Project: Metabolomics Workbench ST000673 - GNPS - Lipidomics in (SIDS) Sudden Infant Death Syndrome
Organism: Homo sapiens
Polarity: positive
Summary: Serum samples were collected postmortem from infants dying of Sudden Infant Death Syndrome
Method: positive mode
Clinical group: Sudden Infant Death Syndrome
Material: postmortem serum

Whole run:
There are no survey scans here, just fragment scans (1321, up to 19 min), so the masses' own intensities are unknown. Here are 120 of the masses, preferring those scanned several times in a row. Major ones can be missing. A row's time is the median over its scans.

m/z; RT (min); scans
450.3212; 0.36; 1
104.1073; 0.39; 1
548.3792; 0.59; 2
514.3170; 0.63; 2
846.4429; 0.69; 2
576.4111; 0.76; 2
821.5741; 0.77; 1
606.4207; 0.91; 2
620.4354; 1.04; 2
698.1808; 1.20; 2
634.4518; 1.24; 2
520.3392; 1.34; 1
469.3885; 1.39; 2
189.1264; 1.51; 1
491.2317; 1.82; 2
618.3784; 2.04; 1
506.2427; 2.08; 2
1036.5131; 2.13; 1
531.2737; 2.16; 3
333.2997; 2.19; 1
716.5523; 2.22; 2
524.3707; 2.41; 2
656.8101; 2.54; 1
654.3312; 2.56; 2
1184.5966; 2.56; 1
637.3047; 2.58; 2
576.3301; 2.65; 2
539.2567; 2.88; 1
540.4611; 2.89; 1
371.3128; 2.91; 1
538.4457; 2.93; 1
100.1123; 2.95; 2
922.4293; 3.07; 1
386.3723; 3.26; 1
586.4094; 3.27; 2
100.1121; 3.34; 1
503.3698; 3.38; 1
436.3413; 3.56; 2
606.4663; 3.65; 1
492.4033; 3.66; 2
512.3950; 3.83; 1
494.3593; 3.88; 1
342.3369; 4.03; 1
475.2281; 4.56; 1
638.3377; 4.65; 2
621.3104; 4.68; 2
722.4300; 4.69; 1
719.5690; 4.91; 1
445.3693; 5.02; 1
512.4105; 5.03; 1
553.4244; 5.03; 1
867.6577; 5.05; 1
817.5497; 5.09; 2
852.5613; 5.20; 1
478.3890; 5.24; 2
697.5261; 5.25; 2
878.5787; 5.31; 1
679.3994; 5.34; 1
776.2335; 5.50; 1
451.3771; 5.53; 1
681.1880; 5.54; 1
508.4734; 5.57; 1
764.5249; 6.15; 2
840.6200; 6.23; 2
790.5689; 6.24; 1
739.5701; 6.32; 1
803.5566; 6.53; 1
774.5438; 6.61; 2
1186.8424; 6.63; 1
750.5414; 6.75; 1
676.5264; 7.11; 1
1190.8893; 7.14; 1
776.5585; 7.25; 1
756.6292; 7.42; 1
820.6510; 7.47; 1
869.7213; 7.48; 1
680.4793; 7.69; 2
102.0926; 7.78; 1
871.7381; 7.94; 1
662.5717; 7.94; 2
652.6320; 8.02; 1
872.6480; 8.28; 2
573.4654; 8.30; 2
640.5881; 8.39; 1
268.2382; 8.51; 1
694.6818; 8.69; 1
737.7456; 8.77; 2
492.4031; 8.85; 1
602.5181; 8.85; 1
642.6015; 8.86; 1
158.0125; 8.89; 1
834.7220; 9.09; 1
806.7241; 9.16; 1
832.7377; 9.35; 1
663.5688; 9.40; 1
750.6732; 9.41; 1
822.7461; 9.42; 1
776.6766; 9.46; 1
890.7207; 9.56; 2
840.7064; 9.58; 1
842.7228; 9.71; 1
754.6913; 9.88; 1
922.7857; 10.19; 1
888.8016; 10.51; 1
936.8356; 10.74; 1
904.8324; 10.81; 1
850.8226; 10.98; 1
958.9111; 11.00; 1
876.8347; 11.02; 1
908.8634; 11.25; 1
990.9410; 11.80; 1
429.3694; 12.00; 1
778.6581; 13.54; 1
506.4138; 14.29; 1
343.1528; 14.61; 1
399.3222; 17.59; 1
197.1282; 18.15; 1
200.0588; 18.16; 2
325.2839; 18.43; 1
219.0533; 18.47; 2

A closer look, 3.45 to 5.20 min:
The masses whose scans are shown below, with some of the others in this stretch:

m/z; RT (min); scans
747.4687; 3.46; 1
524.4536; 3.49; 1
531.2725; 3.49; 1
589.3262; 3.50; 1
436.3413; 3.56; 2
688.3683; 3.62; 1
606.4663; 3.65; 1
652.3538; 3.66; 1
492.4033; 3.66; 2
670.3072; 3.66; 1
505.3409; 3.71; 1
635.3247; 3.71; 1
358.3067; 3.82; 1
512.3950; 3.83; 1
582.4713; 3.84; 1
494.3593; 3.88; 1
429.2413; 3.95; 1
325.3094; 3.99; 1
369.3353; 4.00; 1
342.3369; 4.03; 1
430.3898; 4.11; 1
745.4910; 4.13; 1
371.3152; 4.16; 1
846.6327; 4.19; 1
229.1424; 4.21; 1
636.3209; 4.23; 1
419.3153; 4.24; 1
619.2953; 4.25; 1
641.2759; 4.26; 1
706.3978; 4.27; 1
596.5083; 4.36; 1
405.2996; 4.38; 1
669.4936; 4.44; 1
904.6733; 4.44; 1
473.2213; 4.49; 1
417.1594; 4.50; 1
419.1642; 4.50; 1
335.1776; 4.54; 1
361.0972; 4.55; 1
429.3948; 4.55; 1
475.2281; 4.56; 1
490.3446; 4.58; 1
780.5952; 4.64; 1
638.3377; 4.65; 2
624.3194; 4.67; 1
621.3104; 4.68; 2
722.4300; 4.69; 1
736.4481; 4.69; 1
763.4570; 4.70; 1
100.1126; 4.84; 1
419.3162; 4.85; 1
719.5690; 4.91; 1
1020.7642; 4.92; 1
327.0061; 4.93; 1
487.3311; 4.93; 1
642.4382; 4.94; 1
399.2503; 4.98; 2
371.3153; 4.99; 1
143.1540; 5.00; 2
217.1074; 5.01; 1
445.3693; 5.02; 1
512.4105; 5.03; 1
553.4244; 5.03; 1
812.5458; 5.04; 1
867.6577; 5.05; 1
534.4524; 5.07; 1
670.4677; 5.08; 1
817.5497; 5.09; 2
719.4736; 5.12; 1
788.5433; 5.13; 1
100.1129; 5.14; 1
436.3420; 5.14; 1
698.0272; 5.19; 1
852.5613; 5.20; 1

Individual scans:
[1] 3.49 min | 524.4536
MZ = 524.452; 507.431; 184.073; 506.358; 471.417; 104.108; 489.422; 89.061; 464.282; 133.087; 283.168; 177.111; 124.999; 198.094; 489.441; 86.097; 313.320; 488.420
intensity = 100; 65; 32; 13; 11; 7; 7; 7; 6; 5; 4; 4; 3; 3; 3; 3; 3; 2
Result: Fragments with one fitting formula: 104.108 C5H14NO+. Tentative formulas, best first: C32H59N3NaO+ 0.08.

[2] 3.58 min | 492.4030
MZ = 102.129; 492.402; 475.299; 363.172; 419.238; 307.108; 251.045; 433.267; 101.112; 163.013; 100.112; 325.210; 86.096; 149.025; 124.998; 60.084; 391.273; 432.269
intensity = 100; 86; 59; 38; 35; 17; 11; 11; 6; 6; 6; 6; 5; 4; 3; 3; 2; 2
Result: Fragments with one fitting formula: 102.129 C6H16N+, 100.112 C6H14N+.

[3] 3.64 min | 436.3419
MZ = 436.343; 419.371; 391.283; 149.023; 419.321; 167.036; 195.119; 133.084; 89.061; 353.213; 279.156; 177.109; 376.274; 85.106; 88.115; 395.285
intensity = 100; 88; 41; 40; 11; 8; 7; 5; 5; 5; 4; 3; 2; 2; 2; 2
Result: The ion is C26H46NO4+. This scan alone may not settle the call.

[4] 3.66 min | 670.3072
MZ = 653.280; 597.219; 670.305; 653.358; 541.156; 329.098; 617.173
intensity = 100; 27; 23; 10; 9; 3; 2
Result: Mass differences fit NH3 to 653.280. Tentative formulas, best first: C32H48NO14+ 0.78. If right, neutral C32H44O14, [M+NH4]+. Assuming C32H48NO14+: assigned ions: 653.280 C32H45O14+, 597.219 C28H37O14+, 541.156 C24H29O14+.

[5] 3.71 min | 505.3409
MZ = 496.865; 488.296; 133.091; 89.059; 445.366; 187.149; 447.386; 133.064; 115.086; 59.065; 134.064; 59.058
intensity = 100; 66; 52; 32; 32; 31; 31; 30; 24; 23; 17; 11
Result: Fragments with one fitting formula: 115.086 C5H11N2O+, 89.059 C4H9O2+. Possible markers: 89.059 (polyethylene glycol unit).

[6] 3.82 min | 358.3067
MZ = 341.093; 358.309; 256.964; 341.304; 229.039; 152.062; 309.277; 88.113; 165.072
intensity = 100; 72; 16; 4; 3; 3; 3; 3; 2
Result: Tentative composition C22H41NNaO+. This ion alone may not settle the call. Some main peaks are unassigned, so the spectrum may be mixed.

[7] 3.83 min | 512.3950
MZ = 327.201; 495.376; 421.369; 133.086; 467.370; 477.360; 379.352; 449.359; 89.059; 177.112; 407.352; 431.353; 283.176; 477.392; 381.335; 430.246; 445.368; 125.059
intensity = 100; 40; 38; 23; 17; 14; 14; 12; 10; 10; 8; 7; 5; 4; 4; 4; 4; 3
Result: The ion is C29H54NO6+. This scan alone may not settle the call.

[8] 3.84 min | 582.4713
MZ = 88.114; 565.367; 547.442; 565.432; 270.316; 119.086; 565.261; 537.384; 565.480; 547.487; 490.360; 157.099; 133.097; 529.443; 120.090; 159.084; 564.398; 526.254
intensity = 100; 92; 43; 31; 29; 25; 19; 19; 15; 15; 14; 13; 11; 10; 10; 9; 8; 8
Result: Fragments with one fitting formula: 133.097 C5H13N2O2+, 119.086 C9H11+.

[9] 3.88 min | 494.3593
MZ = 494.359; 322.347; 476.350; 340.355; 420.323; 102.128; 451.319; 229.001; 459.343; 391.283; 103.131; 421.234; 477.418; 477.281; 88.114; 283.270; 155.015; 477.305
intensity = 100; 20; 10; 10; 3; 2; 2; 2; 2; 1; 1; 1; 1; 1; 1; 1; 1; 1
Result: A weak lead: LPE O-20:1, C25H52NO6P, [M+H]+. This scan alone may not settle the call. (p = 0.60).
Fragment ions:
102.128: C6H16N+
322.347: C22H44N+
420.323: C22H47NO4P+ loss of C3H6O2
451.319: C23H48O6P+ loss of C2H5N
476.350: C25H51NO5P+ loss of H2O
494.359: C25H53NO6P+ (precursor)

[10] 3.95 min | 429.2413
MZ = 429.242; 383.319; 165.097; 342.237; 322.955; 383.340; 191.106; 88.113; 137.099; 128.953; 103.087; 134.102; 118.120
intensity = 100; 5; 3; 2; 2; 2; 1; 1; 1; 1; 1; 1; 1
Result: Fragments with one fitting formula: 103.087 C4H11N2O+, 88.113 C5H14N+.

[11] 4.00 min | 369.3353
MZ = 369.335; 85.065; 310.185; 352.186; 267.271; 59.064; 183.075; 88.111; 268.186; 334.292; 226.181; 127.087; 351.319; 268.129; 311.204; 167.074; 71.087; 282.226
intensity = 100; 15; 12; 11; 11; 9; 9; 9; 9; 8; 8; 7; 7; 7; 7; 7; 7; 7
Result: Fragments with one fitting formula: 127.087 C6H11N2O+.

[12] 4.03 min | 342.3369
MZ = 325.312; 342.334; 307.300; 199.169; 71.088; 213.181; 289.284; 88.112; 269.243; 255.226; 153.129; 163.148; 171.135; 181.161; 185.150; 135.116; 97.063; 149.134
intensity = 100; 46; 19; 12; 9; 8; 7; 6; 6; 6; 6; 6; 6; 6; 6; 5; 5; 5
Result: The ion is C21H44NO2+. This scan alone may not settle the call. (p = 0.96).
Structure candidates for C21H40O2 [M+NH4]+, most likely first:
10-[(1R,2S)-2-octylcyclopropyl]decanoic acid, CCCCCCCCC1CC1CCCCCCCCCC(=O)O: 0.24
CCCCCCC1CC1CCCCCCCCCCCC(=O)O (in silico): 0.05
not listed: 0.71
Fragment ions:
135.116: C10H15+
163.148: C12H19+
199.169: C12H23O2+
307.300: C21H39O+ loss of H2O + NH3
325.312: C21H41O2+ loss of NH3
342.334: C21H44NO2+ (precursor)

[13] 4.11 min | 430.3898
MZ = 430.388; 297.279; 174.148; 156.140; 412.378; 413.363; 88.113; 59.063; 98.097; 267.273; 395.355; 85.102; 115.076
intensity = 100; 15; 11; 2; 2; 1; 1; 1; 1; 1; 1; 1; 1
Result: Mass differences fit H2O to 412.378. Fragments with one fitting formula: 98.097 C6H12N+.

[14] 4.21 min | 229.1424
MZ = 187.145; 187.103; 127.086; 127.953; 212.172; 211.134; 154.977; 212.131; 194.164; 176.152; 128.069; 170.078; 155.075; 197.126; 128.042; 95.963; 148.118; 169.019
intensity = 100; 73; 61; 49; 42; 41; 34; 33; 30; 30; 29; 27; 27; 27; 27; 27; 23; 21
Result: Not annotated.

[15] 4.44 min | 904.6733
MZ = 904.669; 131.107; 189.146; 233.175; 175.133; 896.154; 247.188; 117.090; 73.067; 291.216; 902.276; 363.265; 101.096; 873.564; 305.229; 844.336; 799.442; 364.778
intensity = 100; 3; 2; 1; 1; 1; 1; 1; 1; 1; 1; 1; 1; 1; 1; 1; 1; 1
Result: Fragments with one fitting formula: 131.107 C7H15O2+, 101.096 C6H13O+.

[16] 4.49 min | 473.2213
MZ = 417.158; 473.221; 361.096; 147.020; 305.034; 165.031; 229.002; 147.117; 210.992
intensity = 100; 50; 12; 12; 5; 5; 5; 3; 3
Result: Mass differences fit C4H8 to 417.158. Tentative formulas, best first: C23H39O6P2+ 0.40.

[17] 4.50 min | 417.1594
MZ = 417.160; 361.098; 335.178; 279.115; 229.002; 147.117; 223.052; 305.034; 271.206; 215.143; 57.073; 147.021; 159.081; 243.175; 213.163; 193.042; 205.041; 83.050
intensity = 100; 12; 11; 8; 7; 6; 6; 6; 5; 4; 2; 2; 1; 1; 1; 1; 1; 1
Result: [M+H]+ of C19H30O6P2; best candidate, uncertain: CC(C)(C)c1ccc(OP2OCC3(COP(O)OC3)CO2)c(C(C)(C)C)c1. (p = 0.60).
Structure candidates for C19H30O6P2 [M+H]+, most likely first:
CC(C)(C)c1ccc(OP2OCC3(COP(O)OC3)CO2)c(C(C)(C)C)c1: 0.60
not listed: 0.40
Fragment ions:
147.021: C5H8O3P+
147.117: C11H15+
159.081: C11H11O+
213.163: C16H21+
215.143: C15H19O+
223.052: C11H12O3P+
229.002: C5H11O6P2+
243.175: C17H23O+
279.115: C15H20O3P+
305.034: C11H15O6P2+
335.178: C19H28O3P+ loss of H3O3P
361.098: C15H23O6P2+ loss of C4H8
417.160: C19H31O6P2+ (precursor)

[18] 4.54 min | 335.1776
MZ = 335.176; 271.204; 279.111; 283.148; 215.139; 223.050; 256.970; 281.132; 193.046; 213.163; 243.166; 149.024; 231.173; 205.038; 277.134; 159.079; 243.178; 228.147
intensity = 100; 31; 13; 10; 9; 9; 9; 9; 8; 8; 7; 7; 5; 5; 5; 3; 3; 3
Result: Tentative composition C19H28O3P+. Possibly formed in the source.

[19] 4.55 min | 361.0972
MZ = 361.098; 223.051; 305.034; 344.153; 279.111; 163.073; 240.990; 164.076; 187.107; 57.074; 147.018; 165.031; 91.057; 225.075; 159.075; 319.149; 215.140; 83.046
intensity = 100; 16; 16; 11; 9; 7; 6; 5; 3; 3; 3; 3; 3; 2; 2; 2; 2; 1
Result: Tentative composition C15H23O6P2+. Possibly formed in the source.

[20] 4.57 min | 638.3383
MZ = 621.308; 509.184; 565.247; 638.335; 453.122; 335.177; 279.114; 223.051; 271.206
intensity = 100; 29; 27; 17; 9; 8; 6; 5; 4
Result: Tentative composition C33H54NO7P2+. (p = 0.59).
Structure candidates for C33H50O7P2 [M+NH4]+, most likely first:
CC(C)(C)c1ccc(OP2OCC3(CO2)COP(=O)(Oc2ccc(C(C)(C)C)cc2C(C)(C)C)OC3)c(C(C)(C)C)c1: 0.38
not listed: 0.62
Fragment ions:
223.051: C11H12O3P+
271.206: C19H27O+
279.114: C15H20O3P+
453.122: C21H27O7P2+
509.184: C25H35O7P2+
565.247: C29H43O7P2+ loss of C4H11N
621.308: C33H51O7P2+ loss of NH3
638.335: C33H54NO7P2+ (precursor)

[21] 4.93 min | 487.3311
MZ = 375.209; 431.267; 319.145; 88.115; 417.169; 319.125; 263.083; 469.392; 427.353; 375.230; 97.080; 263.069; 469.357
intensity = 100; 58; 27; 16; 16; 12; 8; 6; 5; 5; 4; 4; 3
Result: Mass differences fit C4H8 to 431.267. Tentative formulas, best first: C32H43N2O2+ 0.09.

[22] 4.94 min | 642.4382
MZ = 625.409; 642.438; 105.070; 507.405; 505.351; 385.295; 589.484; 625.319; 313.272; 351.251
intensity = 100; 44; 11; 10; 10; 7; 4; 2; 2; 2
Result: Tentative composition C38H60NO7+. (p = 0.51).
Structure candidates for C38H56O7 [M+NH4]+, most likely first:
CCCCCCCCCCCCCCCC(=O)OCC(O)C1OC(c2ccc(C)cc2)OC2COC(c3ccc(C)cc3)OC21 (in silico): 0.10
not listed: 0.90
Fragment ions:
105.070: C8H9+
385.295: C22H41O5+
505.351: C30H49O6+
507.405: C31H55O5+
625.409: C38H57O7+ loss of NH3
642.438: C38H60NO7+ (precursor)

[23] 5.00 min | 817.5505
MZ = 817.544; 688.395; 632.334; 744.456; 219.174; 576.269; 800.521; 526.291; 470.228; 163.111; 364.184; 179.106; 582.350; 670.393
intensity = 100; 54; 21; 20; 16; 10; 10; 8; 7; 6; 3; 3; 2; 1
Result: Tentative composition C48H73N4O7+. This scan alone may not settle the call. (p = 0.66).
Fragment ions:
163.111: C11H15O+
179.106: C11H15O2+
219.174: C15H23O+
470.228: C25H32N3O6+
526.291: C29H40N3O6+
576.269: C32H38N3O7+
632.334: C36H46N3O7+
688.395: C40H54N3O7+
744.456: C44H62N3O7+ loss of C4H11N
800.521: C48H70N3O7+ loss of NH3
817.544: C48H73N4O7+ (precursor)

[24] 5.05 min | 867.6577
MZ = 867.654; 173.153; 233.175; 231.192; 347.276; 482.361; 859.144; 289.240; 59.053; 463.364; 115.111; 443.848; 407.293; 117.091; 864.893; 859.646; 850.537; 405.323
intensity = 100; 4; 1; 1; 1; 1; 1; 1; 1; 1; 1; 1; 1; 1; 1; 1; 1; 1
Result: Tentative composition C49H92N2O8P+.
Fragment ions:
117.091: C6H13O2+
173.153: C10H21O2+
233.175: C12H25O4+
482.361: C24H53NO6P+
867.654: C49H92N2O8P+ (precursor)

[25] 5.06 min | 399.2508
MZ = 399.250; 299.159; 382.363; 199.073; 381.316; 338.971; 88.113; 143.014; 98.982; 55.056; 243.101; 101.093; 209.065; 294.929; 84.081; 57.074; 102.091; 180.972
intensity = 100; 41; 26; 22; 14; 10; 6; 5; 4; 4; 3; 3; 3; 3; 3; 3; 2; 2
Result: The ion is C18H40O7P+.

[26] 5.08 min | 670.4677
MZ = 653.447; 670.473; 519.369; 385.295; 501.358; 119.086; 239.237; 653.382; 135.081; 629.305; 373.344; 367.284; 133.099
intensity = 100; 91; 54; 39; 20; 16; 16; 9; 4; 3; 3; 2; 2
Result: Fragments with one fitting formula: 119.086 C9H11+. Tentative formulas, best first: C37H68NO7S+ 0.16.

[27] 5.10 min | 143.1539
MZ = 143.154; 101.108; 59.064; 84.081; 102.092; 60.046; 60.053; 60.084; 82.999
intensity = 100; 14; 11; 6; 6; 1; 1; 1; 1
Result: Ion C8H19N2+, likely [M+H]+ of C8H18N2; structure open. (p = 0.87). Likely class: Organonitrogen compounds.
Structure candidates for C8H18N2 [M+H]+, most likely first:
N,N'-di(propan-2-yl)ethene-1,2-diamine, CC(C)NC=CNC(C)C: 0.06
N,N'-di(propan-2-yl)ethanimidamide, CC(=NC(C)C)NC(C)C: 0.06
not listed: 0.88
Fragment ions:
84.081: C5H10N+ loss of C3H9N
101.108: C5H13N2+ loss of C3H6
143.154: C8H19N2+ (precursor)

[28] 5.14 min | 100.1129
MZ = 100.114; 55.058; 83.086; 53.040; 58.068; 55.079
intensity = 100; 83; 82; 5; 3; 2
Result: Mass differences fit NH3 to 83.086. Fragments with one fitting formula: 83.086 C6H11+.

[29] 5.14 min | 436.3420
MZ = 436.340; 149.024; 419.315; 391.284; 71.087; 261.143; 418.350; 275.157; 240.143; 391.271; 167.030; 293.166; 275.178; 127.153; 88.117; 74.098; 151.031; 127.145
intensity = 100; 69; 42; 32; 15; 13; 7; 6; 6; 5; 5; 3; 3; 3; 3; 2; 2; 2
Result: Ion C26H46NO4+, likely [M+NH4]+ of C26H42O4; structure open. (p = 0.88). Likely class: Benzene and substituted derivatives. This scan alone may not settle the call.
Fragment ions:
149.024: C8H5O3+
391.284: C24H39O4+ loss of C2H7N
419.315: C26H43O4+ loss of NH3
436.340: C26H46NO4+ (precursor)

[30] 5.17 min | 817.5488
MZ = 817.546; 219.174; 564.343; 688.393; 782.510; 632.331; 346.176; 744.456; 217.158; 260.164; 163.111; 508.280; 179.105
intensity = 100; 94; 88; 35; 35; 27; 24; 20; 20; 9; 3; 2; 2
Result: Ion C48H73N4O7+, likely [M+NH4]+ of C48H69N3O7; structure open. (p = 0.74). Likely class: Benzene and substituted derivatives.
Structure candidates for C48H69N3O7 [M+NH4]+, most likely first:
CC(C)(C)c1cc(Cn2c(=O)n(Cc3cc(C(C)(C)C)c(O)c(C(C)(C)C)c3)c(=O)n(C(O)c3cc(C(C)(C)C)c(O)c(C(C)(C)C)c3)c2=O)cc(C(C)(C)C)c1O (in silico): 0.12
CC(C)(C)c1cc(Cn2c(=O)n(Cc3cc(C(C)(C)C)c(O)c(C(C)(C)C)c3)c(=O)n(Cc3cc(C(C)(C)C)c(O)c(C(C)(C)CO)c3)c2=O)cc(C(C)(C)C)c1O (in silico): 0.04
not listed: 0.84
Fragment ions:
217.158: C15H21O+
219.174: C15H23O+
260.164: C16H22NO2+
346.176: C18H24N3O4+
564.343: C33H46N3O5+
632.331: C36H46N3O7+
688.393: C40H54N3O7+
744.456: C44H62N3O7+ loss of C4H11N
782.510: C48H68N3O6+ loss of H2O + NH3
817.546: C48H73N4O7+ (precursor)

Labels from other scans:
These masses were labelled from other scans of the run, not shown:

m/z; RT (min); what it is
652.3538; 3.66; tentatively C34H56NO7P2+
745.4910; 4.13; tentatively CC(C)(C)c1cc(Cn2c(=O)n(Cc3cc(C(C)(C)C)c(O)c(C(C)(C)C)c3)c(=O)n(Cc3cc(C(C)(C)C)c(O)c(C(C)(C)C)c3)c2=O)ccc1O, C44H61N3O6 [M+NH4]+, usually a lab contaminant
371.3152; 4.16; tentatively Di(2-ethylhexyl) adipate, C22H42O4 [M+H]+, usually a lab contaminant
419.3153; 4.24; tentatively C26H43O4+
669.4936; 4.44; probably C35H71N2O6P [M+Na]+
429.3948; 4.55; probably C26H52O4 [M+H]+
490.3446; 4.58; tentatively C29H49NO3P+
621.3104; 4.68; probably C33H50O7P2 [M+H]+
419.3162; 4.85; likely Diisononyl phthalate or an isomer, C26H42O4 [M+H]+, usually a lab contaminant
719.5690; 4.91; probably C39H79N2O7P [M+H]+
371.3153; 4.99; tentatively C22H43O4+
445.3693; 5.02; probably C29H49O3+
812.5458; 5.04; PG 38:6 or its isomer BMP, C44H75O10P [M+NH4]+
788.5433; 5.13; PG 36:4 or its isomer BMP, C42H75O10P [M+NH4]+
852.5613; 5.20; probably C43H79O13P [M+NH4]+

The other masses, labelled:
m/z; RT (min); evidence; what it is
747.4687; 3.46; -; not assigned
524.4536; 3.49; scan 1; not assigned
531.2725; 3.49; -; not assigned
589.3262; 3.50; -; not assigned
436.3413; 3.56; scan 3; probably C26H46NO4+
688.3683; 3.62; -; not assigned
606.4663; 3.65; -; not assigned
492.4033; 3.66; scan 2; not assigned
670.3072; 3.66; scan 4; not assigned
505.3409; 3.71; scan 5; not assigned
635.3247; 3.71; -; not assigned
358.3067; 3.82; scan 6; tentatively C22H41NNaO+ (the spectrum may be mixed)
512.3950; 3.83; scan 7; probably C29H54NO6+
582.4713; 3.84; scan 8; not assigned
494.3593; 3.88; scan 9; tentatively LPE O-20:1, C25H52NO6P [M+H]+
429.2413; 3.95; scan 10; not assigned
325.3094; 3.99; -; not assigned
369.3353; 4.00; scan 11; not assigned
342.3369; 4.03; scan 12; probably C21H44NO2+
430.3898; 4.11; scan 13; not assigned
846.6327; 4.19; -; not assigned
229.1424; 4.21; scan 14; not assigned
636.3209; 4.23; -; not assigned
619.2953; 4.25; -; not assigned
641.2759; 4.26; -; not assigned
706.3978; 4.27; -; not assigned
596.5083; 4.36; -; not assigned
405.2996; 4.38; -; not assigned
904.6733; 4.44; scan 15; not assigned
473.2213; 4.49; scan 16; not assigned
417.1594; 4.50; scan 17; tentatively CC(C)(C)c1ccc(OP2OCC3(COP(O)OC3)CO2)c(C(C)(C)C)c1, C19H30O6P2 [M+H]+, usually a lab contaminant
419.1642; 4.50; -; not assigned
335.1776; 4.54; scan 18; tentatively C19H28O3P+
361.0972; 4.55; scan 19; tentatively C15H23O6P2+
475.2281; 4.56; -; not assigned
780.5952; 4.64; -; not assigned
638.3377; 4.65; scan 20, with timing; probably [M+NH4]+ of the molecule that gives 621.3104 (C33H50O7P2)
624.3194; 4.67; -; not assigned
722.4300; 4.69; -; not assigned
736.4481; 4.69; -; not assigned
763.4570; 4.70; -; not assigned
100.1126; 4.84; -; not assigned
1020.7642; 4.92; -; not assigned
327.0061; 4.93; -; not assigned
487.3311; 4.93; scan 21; not assigned
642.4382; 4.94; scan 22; tentatively C38H60NO7+
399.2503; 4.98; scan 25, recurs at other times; probably C18H40O7P+ (perhaps background, or a peak's tail)
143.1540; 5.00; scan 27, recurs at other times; probably C8H18N2 [M+H]+ (perhaps background, or a peak's tail)
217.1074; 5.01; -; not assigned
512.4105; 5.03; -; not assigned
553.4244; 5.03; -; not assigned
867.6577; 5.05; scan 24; tentatively C49H92N2O8P+
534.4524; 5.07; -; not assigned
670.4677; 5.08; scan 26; not assigned
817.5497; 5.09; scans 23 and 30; probably C48H69N3O7 [M+NH4]+
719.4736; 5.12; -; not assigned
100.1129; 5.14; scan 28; not assigned
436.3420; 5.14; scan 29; probably C26H42O4 [M+NH4]+
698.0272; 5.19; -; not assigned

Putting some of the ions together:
- At 4.68 min, 2 masses probably come from one molecule, C33H50O7P2: 621.3104 [M+H]+ and 638.3377 [M+NH4]+.